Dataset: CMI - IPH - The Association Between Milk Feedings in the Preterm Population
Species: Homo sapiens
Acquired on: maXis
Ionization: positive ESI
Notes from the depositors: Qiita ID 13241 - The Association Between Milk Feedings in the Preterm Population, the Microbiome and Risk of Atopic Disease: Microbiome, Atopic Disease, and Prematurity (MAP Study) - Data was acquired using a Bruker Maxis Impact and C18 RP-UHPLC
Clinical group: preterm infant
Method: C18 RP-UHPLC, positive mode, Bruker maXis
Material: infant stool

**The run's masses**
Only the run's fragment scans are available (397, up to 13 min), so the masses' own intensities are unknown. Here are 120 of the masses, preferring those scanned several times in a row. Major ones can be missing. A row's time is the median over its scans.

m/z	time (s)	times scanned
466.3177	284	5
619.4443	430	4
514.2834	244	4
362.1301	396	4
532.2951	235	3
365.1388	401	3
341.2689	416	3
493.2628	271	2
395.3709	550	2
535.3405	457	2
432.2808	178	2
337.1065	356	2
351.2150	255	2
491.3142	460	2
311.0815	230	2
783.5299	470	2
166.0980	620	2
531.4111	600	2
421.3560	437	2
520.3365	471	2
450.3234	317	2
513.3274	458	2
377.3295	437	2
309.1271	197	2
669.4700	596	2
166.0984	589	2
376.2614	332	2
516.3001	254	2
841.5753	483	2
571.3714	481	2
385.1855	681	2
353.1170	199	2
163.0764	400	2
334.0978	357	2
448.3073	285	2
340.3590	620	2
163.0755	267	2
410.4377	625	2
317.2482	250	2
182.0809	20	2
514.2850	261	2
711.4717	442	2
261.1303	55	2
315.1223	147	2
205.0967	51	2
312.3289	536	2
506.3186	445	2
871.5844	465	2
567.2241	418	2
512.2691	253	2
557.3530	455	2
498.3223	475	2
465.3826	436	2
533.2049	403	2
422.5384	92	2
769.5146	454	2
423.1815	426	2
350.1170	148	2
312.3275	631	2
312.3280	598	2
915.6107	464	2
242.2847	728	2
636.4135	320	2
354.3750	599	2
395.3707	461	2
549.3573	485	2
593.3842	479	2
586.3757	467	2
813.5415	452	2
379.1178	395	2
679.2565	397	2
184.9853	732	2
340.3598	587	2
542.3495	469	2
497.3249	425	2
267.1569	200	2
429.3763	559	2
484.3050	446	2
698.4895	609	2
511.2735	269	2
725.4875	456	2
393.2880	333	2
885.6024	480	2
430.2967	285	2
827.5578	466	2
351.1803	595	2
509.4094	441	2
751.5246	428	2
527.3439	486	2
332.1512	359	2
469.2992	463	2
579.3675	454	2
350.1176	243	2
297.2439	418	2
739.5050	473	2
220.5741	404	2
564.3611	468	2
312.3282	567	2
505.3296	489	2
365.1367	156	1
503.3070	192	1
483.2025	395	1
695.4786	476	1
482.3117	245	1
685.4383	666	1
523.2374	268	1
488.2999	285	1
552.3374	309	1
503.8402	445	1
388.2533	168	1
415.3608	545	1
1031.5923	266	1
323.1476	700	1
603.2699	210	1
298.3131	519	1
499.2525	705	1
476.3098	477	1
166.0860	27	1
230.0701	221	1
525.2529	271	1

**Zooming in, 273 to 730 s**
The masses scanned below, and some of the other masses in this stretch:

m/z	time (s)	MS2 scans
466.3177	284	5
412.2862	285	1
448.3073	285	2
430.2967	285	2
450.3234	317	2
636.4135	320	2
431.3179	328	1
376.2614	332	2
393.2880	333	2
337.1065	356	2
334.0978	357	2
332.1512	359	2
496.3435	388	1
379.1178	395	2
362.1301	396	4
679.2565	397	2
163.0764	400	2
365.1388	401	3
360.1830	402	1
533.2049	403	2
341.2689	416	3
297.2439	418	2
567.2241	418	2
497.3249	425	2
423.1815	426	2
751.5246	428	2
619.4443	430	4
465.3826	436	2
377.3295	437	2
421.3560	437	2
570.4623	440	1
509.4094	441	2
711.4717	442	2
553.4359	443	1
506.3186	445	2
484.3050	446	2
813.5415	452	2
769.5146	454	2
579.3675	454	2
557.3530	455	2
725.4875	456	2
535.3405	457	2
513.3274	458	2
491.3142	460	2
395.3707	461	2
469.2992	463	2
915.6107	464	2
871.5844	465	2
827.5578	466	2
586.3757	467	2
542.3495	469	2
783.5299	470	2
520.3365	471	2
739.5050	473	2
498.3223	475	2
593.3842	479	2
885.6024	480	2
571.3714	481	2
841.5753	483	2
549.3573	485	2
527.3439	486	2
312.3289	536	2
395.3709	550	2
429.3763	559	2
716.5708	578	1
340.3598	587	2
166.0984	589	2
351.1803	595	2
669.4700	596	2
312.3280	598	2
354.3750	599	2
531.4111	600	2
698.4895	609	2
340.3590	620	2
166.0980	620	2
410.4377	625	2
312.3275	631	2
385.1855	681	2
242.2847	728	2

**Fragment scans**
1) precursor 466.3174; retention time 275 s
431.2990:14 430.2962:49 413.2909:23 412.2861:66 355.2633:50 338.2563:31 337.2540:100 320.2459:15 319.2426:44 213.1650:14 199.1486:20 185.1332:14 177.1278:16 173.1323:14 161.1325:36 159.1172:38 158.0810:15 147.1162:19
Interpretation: [M+H]+ of glycohyocholic acid (C26H43NO6); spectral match. CC(CCC(=O)NCC(=O)O)C1CCC2C3C(O)C(O)C4CC(O)CCC4(C)C3CCC12C

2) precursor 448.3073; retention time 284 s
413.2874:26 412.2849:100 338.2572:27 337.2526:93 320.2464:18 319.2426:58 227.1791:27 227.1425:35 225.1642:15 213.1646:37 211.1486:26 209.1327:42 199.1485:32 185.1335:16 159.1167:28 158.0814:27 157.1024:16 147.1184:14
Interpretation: Comes out with scan 1, and the two masses fit one molecule, C26H43NO6, as [M+H]+ there and [M+H-H2O]+ here. Going by this scan only: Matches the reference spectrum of glycocholic acid. Formula C26H43NO6, ion [M+H-H2O]+, structure C1(O)CCC2(C)C(C1)CC(O)C1C2CC(O)C2(C)C(C(C)CCC(=O)NCC(=O)O)CCC12. Stereochemistry is not determined.

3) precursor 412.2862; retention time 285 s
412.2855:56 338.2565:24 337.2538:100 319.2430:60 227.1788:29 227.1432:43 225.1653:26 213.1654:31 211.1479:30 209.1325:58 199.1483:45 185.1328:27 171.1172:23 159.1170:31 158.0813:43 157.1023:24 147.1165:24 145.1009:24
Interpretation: Ion formula C26H38NO3+; adduct and structure open. May be an in-source fragment. Estimated probability 0.94.

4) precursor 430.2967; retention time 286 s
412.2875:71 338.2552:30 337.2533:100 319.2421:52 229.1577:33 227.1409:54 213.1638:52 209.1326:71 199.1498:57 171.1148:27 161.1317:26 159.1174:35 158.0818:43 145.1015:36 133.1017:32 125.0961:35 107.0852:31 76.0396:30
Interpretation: Appears at about the same time as scan 1, and the two masses fit one molecule, C26H43NO6, as [M+H]+ there and [M+H-2H2O]+ here. The ion is then C26H40NO4+.

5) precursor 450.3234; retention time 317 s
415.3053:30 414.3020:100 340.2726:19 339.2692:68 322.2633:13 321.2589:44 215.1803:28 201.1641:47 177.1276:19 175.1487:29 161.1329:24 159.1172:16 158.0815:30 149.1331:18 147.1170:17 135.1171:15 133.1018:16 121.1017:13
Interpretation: Level 2: Glycoursodeoxycholic acid | C26H43NO5 | [M+H]+ | CC(CCC(=O)NCC(=O)O)C1CCC2C3C(O)CC4CC(O)CCC4(C)C3CCC12C Could also be glycodeoxycholic acid (CC(CCC(=O)NCC(=O)O)C1CCC2C3CCC4CC(O)CCC4(C)C3CC(O)C12C).

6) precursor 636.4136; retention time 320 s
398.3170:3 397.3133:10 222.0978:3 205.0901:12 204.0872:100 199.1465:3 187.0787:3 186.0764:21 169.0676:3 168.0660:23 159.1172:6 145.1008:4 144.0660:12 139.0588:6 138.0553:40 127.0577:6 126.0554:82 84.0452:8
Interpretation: Small ions: 159.1172 C12H15+, 144.0660 C6H10NO3+, 84.0452 C4H6NO+.

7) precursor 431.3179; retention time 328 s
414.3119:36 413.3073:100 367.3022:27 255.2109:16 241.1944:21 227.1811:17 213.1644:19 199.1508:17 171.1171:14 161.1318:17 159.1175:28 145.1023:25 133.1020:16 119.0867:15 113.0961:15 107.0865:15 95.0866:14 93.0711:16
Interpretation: Ion formula C27H43O4+; adduct and structure open. Estimated probability 1.00.

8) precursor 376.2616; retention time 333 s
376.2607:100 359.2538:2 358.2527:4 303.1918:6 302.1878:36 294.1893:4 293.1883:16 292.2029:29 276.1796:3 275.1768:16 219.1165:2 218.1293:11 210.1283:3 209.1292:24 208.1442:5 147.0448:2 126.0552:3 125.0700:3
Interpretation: Likely CC(C)(C)C(=O)Nc1cc(NC(=O)C(C)(C)C)cc(NC(=O)C(C)(C)C)c1 (C21H33N3O3, [M+H]+). Estimated probability 0.70.
Possible structures for C21H33N3O3 [M+H]+ (probability):
CC(C)(C)C(=O)Nc1cc(NC(=O)C(C)(C)C)cc(NC(=O)C(C)(C)C)c1: 0.70
other: 0.30

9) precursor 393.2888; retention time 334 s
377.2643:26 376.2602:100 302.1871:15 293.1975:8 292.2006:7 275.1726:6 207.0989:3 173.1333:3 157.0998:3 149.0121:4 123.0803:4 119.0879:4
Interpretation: Appears at about the same time as scan 8, and the two masses fit one molecule, C21H33N3O3, as [M+H]+ there and [M+NH4]+ here. Losses from the precursor: NH3 to 376.2602. [M+NH4]+ of C21H33N3O3; best candidate, uncertain: CC(C)(C)C(=O)Nc1cc(NC(=O)C(C)(C)C)cc(NC(=O)C(C)(C)C)c1. Estimated probability 0.64. Likely class: Benzene and substituted derivatives.
Possible structures for C21H33N3O3 [M+NH4]+ (probability):
CC(C)(C)C(=O)Nc1cc(NC(=O)C(C)(C)C)cc(NC(=O)C(C)(C)C)c1: 0.64
N-[3,5-bis(2-methylbutanoylamino)phenyl]-2-methylbutanamide, CCC(C)C(=O)Nc1cc(NC(=O)C(C)CC)cc(NC(=O)C(C)CC)c1: 0.05
other: 0.31

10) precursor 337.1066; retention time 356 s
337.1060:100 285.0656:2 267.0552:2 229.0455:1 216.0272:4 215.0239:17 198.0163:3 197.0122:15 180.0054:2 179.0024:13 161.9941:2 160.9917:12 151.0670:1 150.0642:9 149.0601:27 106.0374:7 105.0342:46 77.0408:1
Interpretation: Likely Diethylene glycol dibenzoate, O=C(OCCOCCOC(=O)c1ccccc1)c1ccccc1 (C18H18O5, [M+Na]+). Estimated probability 0.88.
Possible structures for C18H18O5 [M+Na]+ (probability):
Diethylene glycol dibenzoate, O=C(OCCOCCOC(=O)c1ccccc1)c1ccccc1: 0.88
other: 0.12

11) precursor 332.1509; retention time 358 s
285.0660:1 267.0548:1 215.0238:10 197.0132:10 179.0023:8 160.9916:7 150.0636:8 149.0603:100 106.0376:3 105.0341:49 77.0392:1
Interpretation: Comes out with scan 10, and the two masses fit one molecule, C18H18O5, as [M+Na]+ there and [M+NH4]+ here. Diethylene glycol dibenzoate, O=C(OCCOCCOC(=O)c1ccccc1)c1ccccc1; C18H18O5, [M+NH4]+. No standard was run. Estimated probability 0.92.
Possible structures for C18H18O5 [M+NH4]+ (probability):
Diethylene glycol dibenzoate, O=C(OCCOCCOC(=O)c1ccccc1)c1ccccc1: 0.92
other: 0.08

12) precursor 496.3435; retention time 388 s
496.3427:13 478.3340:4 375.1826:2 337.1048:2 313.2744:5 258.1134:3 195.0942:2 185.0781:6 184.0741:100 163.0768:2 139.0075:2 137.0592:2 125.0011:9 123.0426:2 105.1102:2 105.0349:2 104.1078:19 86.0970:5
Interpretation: Lipid: LPC 16:0 (C24H50NO7P, [M+H]+).

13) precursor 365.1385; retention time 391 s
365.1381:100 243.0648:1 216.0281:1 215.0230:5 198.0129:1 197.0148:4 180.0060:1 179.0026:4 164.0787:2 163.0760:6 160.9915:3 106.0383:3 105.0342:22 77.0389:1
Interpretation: [M+Na]+ of C20H22O5; best candidate, uncertain: Di(propylene glycol) dibenzoate, CC(COCC(C)OC(=O)c1ccccc1)OC(=O)c1ccccc1. Estimated probability 0.55.
Possible structures for C20H22O5 [M+Na]+ (probability):
Di(propylene glycol) dibenzoate, CC(COCC(C)OC(=O)c1ccccc1)OC(=O)c1ccccc1: 0.55
2-(2-benzoyloxypropoxy)propyl benzoate, CC(COC(=O)c1ccccc1)OCC(C)OC(=O)c1ccccc1: 0.16
2-(1-benzoyloxypropan-2-yloxy)propyl benzoate, CC(COC(=O)c1ccccc1)OC(C)COC(=O)c1ccccc1: 0.07
other: 0.22

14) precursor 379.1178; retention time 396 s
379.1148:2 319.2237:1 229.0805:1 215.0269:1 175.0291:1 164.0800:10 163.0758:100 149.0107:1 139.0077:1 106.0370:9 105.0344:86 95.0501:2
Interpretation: C20H20NaO6+; most likely C20H20O6 as [M+Na]+. No structure assigned. Estimated probability 0.81.
Possible structures for C20H20O6 [M+Na]+ (probability):
CC(COC(=O)C(C)OC(=O)c1ccccc1)OC(=O)c1ccccc1 (in silico): 0.06
CC(COC(=O)c1ccccc1)OC(=O)C(C)OC(=O)c1ccccc1 (in silico): 0.04
other: 0.90

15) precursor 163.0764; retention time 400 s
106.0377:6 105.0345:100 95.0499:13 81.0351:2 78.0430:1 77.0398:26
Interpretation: Ion formula C10H11O2+; adduct and structure open. Estimated probability 1.00.
Possible structures (probability):
Allyl benzoate, C=CCOC(=O)c1ccccc1 as [M+H]+: 0.31
Benzoylacetone, CC(=O)CC(=O)c1ccccc1 as [M+H]+: 0.11
3-hydroxypropyl benzoate, O=C(OCCCO)c1ccccc1 as [M+H-H2O]+: 0.06
other: 0.52

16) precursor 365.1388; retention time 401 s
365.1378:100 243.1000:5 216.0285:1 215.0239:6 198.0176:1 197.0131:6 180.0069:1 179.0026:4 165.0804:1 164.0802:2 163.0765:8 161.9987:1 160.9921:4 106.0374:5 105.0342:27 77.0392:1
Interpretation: [M+Na]+ of C20H22O5; best candidate, uncertain: Di(propylene glycol) dibenzoate, CC(COCC(C)OC(=O)c1ccccc1)OC(=O)c1ccccc1. Estimated probability 0.55.
Possible structures for C20H22O5 [M+Na]+ (probability):
Di(propylene glycol) dibenzoate, CC(COCC(C)OC(=O)c1ccccc1)OC(=O)c1ccccc1: 0.55
2-(2-benzoyloxypropoxy)propyl benzoate, CC(COC(=O)c1ccccc1)OCC(C)OC(=O)c1ccccc1: 0.16
2-(1-benzoyloxypropan-2-yloxy)propyl benzoate, CC(COC(=O)c1ccccc1)OC(C)COC(=O)c1ccccc1: 0.07
other: 0.22

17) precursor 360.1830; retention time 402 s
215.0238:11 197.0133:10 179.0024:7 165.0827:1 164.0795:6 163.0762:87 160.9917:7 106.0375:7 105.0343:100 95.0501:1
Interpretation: Appears at about the same time as scan 13, and the two masses fit one molecule, C20H22O5, as [M+Na]+ there and [M+NH4]+ here. [M+NH4]+ of C20H22O5; best candidate, uncertain: Di(propylene glycol) dibenzoate, CC(COCC(C)OC(=O)c1ccccc1)OC(=O)c1ccccc1. Estimated probability 0.62.
Possible structures for C20H22O5 [M+NH4]+ (probability):
Di(propylene glycol) dibenzoate, CC(COCC(C)OC(=O)c1ccccc1)OC(=O)c1ccccc1: 0.62
2-(2-benzoyloxypropoxy)propyl benzoate, CC(COC(=O)c1ccccc1)OCC(C)OC(=O)c1ccccc1: 0.14
2-(1-benzoyloxypropan-2-yloxy)propyl benzoate, CC(COC(=O)c1ccccc1)OC(C)COC(=O)c1ccccc1: 0.06
3-(3-benzoyloxypropoxy)propyl benzoate, O=C(OCCCOCCCOC(=O)c1ccccc1)c1ccccc1: 0.04
other: 0.14

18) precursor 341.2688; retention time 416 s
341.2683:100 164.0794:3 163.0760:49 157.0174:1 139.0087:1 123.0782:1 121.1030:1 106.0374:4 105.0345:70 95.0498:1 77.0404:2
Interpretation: Tentative formulas, best first: C20H37O4+ 0.82. The first would be C20H36O4 as [M+H]+.

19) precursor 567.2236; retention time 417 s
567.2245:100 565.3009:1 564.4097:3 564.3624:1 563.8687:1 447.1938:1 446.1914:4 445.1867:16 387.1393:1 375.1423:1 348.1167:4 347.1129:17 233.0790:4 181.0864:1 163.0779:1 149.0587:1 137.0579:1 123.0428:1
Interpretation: C29H36NaO10+; most likely C29H36O10 as [M+Na]+. No structure assigned. Estimated probability 0.82.

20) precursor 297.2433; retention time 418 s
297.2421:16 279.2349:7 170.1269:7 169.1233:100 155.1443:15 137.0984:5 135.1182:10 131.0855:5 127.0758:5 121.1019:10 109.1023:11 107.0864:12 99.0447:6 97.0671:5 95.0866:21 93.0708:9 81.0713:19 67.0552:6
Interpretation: Ion formula C18H33O3+; adduct and structure open. Estimated probability 1.00.

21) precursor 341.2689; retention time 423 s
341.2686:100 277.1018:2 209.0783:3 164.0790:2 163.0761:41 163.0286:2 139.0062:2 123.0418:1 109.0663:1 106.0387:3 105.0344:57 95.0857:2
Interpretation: Tentative formulas, best first: C20H37O4+ 0.80. The first would be C20H36O4 as [M+H]+.

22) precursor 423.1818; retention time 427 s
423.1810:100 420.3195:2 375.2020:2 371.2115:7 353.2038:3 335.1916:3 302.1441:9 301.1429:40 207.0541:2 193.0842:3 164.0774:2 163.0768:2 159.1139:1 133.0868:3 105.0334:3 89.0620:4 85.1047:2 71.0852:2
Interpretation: C23H28NaO6+; most likely C23H28O6 as [M+Na]+. No structure assigned. A better scan would help confirm this. Estimated probability 0.74.
Possible structures for C23H28O6 [M+Na]+ (probability):
2-[2-(2-benzoyloxypropoxy)propoxy]propyl benzoate, CC(COC(=O)c1ccccc1)OCC(C)OCC(C)OC(=O)c1ccccc1: 0.20
[1-benzoyloxy-2-hydroxy-3-(1-hydroxyethyl)heptyl] benzoate, CCCCC(C(C)O)C(O)C(OC(=O)c1ccccc1)OC(=O)c1ccccc1: 0.05
(1-benzoyloxy-3,5-dihydroxy-4,4-dimethylheptyl) benzoate, CCC(O)C(C)(C)C(O)CC(OC(=O)c1ccccc1)OC(=O)c1ccccc1: 0.04
3-[3-(3-benzoyloxypropoxy)propoxy]propyl benzoate, O=C(OCCCOCCCOCCCOC(=O)c1ccccc1)c1ccccc1: 0.04
(1-benzoyloxy-4-ethyl-3,5-dihydroxyheptyl) benzoate, CCC(O)C(CC)C(O)CC(OC(=O)c1ccccc1)OC(=O)c1ccccc1: 0.03
other: 0.64

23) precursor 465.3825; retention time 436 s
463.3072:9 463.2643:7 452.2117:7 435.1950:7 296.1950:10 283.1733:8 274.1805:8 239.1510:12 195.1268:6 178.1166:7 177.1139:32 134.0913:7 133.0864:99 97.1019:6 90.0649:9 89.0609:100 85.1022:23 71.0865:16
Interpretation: Small ions: 97.1019 C7H13+, 89.0609 C4H9O2+, 85.1022 C6H13+, 71.0865 C5H11+.

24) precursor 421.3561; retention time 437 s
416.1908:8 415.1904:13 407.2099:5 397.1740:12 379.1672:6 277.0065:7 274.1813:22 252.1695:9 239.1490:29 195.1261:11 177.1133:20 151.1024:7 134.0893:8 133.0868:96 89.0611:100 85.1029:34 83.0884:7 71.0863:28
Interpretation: Small ions: 133.0868 C6H13O3+, 71.0863 C5H11+.

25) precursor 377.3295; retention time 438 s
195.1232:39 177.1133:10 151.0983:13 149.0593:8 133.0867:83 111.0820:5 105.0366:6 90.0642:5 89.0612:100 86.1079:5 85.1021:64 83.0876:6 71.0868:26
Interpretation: C21H45O5+; most likely C21H44O5 as [M+H]+. No structure assigned. Estimated probability 0.73.
Possible structures for C21H44O5 [M+H]+ (probability):
2-[2-[2-(2-tridecoxyethoxy)ethoxy]ethoxy]ethanol, CCCCCCCCCCCCCOCCOCCOCCOCCO: 0.44
other: 0.56

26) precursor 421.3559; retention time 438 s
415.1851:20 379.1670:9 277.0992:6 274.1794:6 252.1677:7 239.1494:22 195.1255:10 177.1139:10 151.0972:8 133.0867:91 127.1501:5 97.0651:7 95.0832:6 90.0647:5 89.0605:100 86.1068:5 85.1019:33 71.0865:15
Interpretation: C23H49O6+; most likely C23H48O6 as [M+H]+. No structure assigned. Estimated probability 0.95.
Possible structures for C23H48O6 [M+H]+ (probability):
2-[2-[2-[2-(2-tridecoxyethoxy)ethoxy]ethoxy]ethoxy]ethanol, CCCCCCCCCCCCCOCCOCCOCCOCCOCCO: 0.47
CC(C)CC(C)CC(C)CC(C)COCCOCCOCCOCCOCCO: 0.04
other: 0.49

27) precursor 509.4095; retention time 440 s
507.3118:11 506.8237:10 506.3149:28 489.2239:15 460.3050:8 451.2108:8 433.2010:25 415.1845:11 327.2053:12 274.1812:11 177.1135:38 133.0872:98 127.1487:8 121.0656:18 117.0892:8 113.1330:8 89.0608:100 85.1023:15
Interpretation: Small ions: 127.1487 C9H19+, 121.0656 C8H9O+, 113.1330 C8H17+, 89.0608 C4H9O2+, 85.1023 C6H13+.

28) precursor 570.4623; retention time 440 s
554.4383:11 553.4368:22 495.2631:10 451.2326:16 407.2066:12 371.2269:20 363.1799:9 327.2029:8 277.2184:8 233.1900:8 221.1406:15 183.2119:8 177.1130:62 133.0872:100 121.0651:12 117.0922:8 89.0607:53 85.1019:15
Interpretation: C29H64NO9+; most likely C29H60O9 as [M+NH4]+. No structure assigned. Estimated probability 0.94.
Possible structures for C29H60O9 [M+NH4]+ (probability):
CCCCCCCCCCCCCOCCOCCOCCOCCOCCOCCOCCOCCO: 0.11
CC(C)CCCCCCCCCCOCCOCCOCCOCCOCCOCCOCCOCCO: 0.03
other: 0.86

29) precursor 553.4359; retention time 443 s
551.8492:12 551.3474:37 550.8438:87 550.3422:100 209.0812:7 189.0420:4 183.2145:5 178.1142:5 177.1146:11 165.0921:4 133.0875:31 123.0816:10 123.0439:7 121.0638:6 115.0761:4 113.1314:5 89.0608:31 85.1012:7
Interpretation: Elutes with scan 28, and together they fit one molecule, C29H60O9, as [M+NH4]+ there and [M+H]+ here. From this scan alone: Small ions: 123.0816 C8H11O+, 89.0608 C4H9O2+, 85.1012 C6H13+.

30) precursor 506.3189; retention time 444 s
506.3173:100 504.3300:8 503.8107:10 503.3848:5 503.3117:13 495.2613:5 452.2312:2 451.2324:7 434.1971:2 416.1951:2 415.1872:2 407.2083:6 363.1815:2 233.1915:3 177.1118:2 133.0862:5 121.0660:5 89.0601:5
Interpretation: Small ions: 121.0660 C8H9O+, 89.0601 C4H9O2+.

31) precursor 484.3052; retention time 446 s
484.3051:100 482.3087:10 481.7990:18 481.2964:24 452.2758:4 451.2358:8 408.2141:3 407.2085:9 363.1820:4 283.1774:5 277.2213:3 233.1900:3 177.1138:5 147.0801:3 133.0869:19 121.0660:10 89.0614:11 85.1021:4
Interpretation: Losses from the precursor: CH4O to 452.2758. Small ions: 133.0869 C6H13O3+, 121.0660 C8H9O+, 85.1021 C6H13+.

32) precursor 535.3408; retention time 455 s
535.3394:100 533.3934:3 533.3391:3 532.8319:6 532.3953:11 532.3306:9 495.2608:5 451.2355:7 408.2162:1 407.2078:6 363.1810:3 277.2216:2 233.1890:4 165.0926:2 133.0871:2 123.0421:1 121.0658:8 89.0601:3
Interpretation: Small ions: 121.0658 C8H9O+, 89.0601 C4H9O2+.

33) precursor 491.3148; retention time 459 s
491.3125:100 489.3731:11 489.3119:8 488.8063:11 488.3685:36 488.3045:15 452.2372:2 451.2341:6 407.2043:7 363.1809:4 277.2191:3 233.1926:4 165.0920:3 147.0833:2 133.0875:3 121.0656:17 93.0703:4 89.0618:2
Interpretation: Small ions: 121.0656 C8H9O+, 93.0703 C7H9+.

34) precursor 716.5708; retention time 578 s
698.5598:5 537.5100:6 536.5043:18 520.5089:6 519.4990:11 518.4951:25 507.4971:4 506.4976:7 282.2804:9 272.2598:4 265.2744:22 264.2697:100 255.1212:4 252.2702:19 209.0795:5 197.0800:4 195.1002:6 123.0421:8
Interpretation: Tentative: HexCer 34:1;O3 (C40H77NO9, [M+H]+).

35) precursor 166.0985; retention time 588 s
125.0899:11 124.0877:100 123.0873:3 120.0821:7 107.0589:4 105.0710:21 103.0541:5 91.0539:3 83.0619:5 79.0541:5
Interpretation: C8H12N3O+; most likely C8H11N3O as [M+H]+. No structure assigned. Estimated probability 0.94.

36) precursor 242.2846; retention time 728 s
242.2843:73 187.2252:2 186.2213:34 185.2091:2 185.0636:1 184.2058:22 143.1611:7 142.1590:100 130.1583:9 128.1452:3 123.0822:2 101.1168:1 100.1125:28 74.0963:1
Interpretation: Tetrabutylammonium, CCCC[N+](CCCC)(CCCC)CCCC; C16H36N, [M]+. No standard was run. Estimated probability 0.97. Likely class: Organonitrogen compounds.
Possible structures for C16H36N [M]+ (probability):
Tetrabutylammonium, CCCC[N+](CCCC)(CCCC)CCCC: 0.97
other: 0.03

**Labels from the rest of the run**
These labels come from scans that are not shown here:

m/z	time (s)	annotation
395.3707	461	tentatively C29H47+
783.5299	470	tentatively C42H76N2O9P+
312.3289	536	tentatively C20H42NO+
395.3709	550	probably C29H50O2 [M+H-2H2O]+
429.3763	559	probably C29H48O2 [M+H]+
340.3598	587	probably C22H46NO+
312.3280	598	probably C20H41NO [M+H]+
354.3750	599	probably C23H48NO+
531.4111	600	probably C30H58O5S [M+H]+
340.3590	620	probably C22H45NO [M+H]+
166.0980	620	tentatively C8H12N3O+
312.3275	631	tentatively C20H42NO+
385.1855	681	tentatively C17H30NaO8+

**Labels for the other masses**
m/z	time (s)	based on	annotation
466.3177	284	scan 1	putatively glycohyocholic acid, C26H43NO6 [M+H]+
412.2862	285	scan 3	C26H38NO3+
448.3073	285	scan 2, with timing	putatively glycocholic acid, C26H43NO6 [M+H-H2O]+, though it may just be [M+H-H2O]+ of the molecule that gives 466.3177 (putatively glycohyocholic acid)
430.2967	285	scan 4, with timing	probably [M+H-2H2O]+ of the molecule that gives 466.3177 (putatively glycohyocholic acid)
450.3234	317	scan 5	putatively Glycoursodeoxycholic acid or an isomer, C26H43NO5 [M+H]+
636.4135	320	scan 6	unassigned
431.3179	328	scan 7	C27H43O4+
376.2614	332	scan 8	likely CC(C)(C)C(=O)Nc1cc(NC(=O)C(C)(C)C)cc(NC(=O)C(C)(C)C)c1, C21H33N3O3 [M+H]+, usually a lab contaminant
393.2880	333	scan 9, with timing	probably [M+NH4]+ of the molecule that gives 376.2614 (C21H33N3O3), usually a lab contaminant
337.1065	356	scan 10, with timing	probably [M+Na]+ of the molecule that gives 332.1512 (Diethylene glycol dibenzoate), usually a lab contaminant
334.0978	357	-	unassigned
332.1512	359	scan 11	Diethylene glycol dibenzoate, C18H18O5 [M+NH4]+, usually a lab contaminant
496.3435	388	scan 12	LPC 16:0, C24H50NO7P [M+H]+
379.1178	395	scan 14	probably C20H20O6 [M+Na]+
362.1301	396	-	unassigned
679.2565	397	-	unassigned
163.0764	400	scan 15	C10H11O2+
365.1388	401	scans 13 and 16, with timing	probably [M+Na]+ of the molecule that gives 360.1830 (tentatively Di(propylene glycol) dibenzoate), usually a lab contaminant
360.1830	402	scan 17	tentatively Di(propylene glycol) dibenzoate, C20H22O5 [M+NH4]+, usually a lab contaminant
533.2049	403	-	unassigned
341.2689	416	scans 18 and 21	unassigned
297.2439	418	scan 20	C18H33O3+
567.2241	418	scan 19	probably C29H36O10 [M+Na]+
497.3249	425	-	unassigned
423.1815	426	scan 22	probably C23H28O6 [M+Na]+
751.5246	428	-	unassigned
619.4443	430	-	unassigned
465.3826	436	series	likely an ethoxylated polymer, one of a series 44.026 Da apart in neutral mass
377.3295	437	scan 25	probably C21H44O5 [M+H]+, in a PEG-type series, so probably a contaminant
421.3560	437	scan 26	probably C23H48O6 [M+H]+, in a PEG-type series, so probably a contaminant
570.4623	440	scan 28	probably C29H60O9 [M+NH4]+
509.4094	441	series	likely an ethoxylated polymer, one of a series 44.026 Da apart in neutral mass
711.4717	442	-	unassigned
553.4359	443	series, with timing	probably [M+H]+ of the molecule that gives 570.4623 (C29H60O9)
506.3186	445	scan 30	unassigned
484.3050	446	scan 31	unassigned
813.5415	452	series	likely an ethoxylated polymer, one of a series 44.026 Da apart in neutral mass
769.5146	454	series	likely an ethoxylated polymer, one of a series 44.026 Da apart in neutral mass
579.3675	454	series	likely an ethoxylated polymer, one of a series 44.026 Da apart in neutral mass
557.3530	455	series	likely an ethoxylated polymer, one of a series 44.026 Da apart in neutral mass
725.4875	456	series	likely an ethoxylated polymer, one of a series 44.026 Da apart in neutral mass
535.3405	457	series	likely an ethoxylated polymer, one of a series 44.026 Da apart in neutral mass
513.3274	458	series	likely an ethoxylated polymer, one of a series 44.026 Da apart in neutral mass
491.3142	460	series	likely an ethoxylated polymer, one of a series 44.026 Da apart in neutral mass
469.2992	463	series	likely an ethoxylated polymer, one of a series 44.026 Da apart in neutral mass
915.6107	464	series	likely an ethoxylated polymer, one of a series 44.026 Da apart in neutral mass
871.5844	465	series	likely an ethoxylated polymer, one of a series 44.026 Da apart in neutral mass
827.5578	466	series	likely an ethoxylated polymer, one of a series 44.026 Da apart in neutral mass
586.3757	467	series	likely an ethoxylated polymer, one of a series 44.026 Da apart in neutral mass
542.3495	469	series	likely an ethoxylated polymer, one of a series 44.026 Da apart in neutral mass
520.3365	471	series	likely an ethoxylated polymer, one of a series 44.026 Da apart in neutral mass
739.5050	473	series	likely an ethoxylated polymer, one of a series 44.026 Da apart in neutral mass
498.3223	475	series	likely an ethoxylated polymer, one of a series 44.026 Da apart in neutral mass
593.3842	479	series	likely an ethoxylated polymer, one of a series 44.026 Da apart in neutral mass
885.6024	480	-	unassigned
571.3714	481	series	likely an ethoxylated polymer, one of a series 44.026 Da apart in neutral mass
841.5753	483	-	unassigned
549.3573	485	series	likely an ethoxylated polymer, one of a series 44.026 Da apart in neutral mass
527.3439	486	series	likely an ethoxylated polymer, one of a series 44.026 Da apart in neutral mass
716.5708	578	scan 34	tentatively HexCer 34:1;O3 or an isomer, C40H77NO9 [M+H]+
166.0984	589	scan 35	probably C8H11N3O [M+H]+
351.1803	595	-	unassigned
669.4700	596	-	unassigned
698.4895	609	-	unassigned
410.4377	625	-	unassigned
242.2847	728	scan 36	Tetrabutylammonium, C16H36N [M]+, usually a lab contaminant

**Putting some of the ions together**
- At 284 s, 2 masses probably come from one molecule, putatively glycohyocholic acid (C26H43NO6): 466.3177 [M+H]+ and 430.2967 [M+H-2H2O]+.
- At 332 s, 2 masses probably come from one molecule, likely CC(C)(C)C(=O)Nc1cc(NC(=O)C(C)(C)C)cc(NC(=O)C(C)(C)C)c1 (C21H33N3O3), usually a lab contaminant: 376.2614 [M+H]+ and 393.2880 [M+NH4]+.
- At 359 s, 2 masses probably come from one molecule, Diethylene glycol dibenzoate (C18H18O5), usually a lab contaminant: 332.1512 [M+NH4]+ and 337.1065 [M+Na]+.
- At 402 s, 2 masses probably come from one molecule, tentatively Di(propylene glycol) dibenzoate (C20H22O5), usually a lab contaminant: 360.1830 [M+NH4]+ and 365.1388 [M+Na]+.
- At 440 s, 2 masses probably come from one molecule, C29H60O9: 570.4623 [M+NH4]+ and 553.4359 [M+H]+.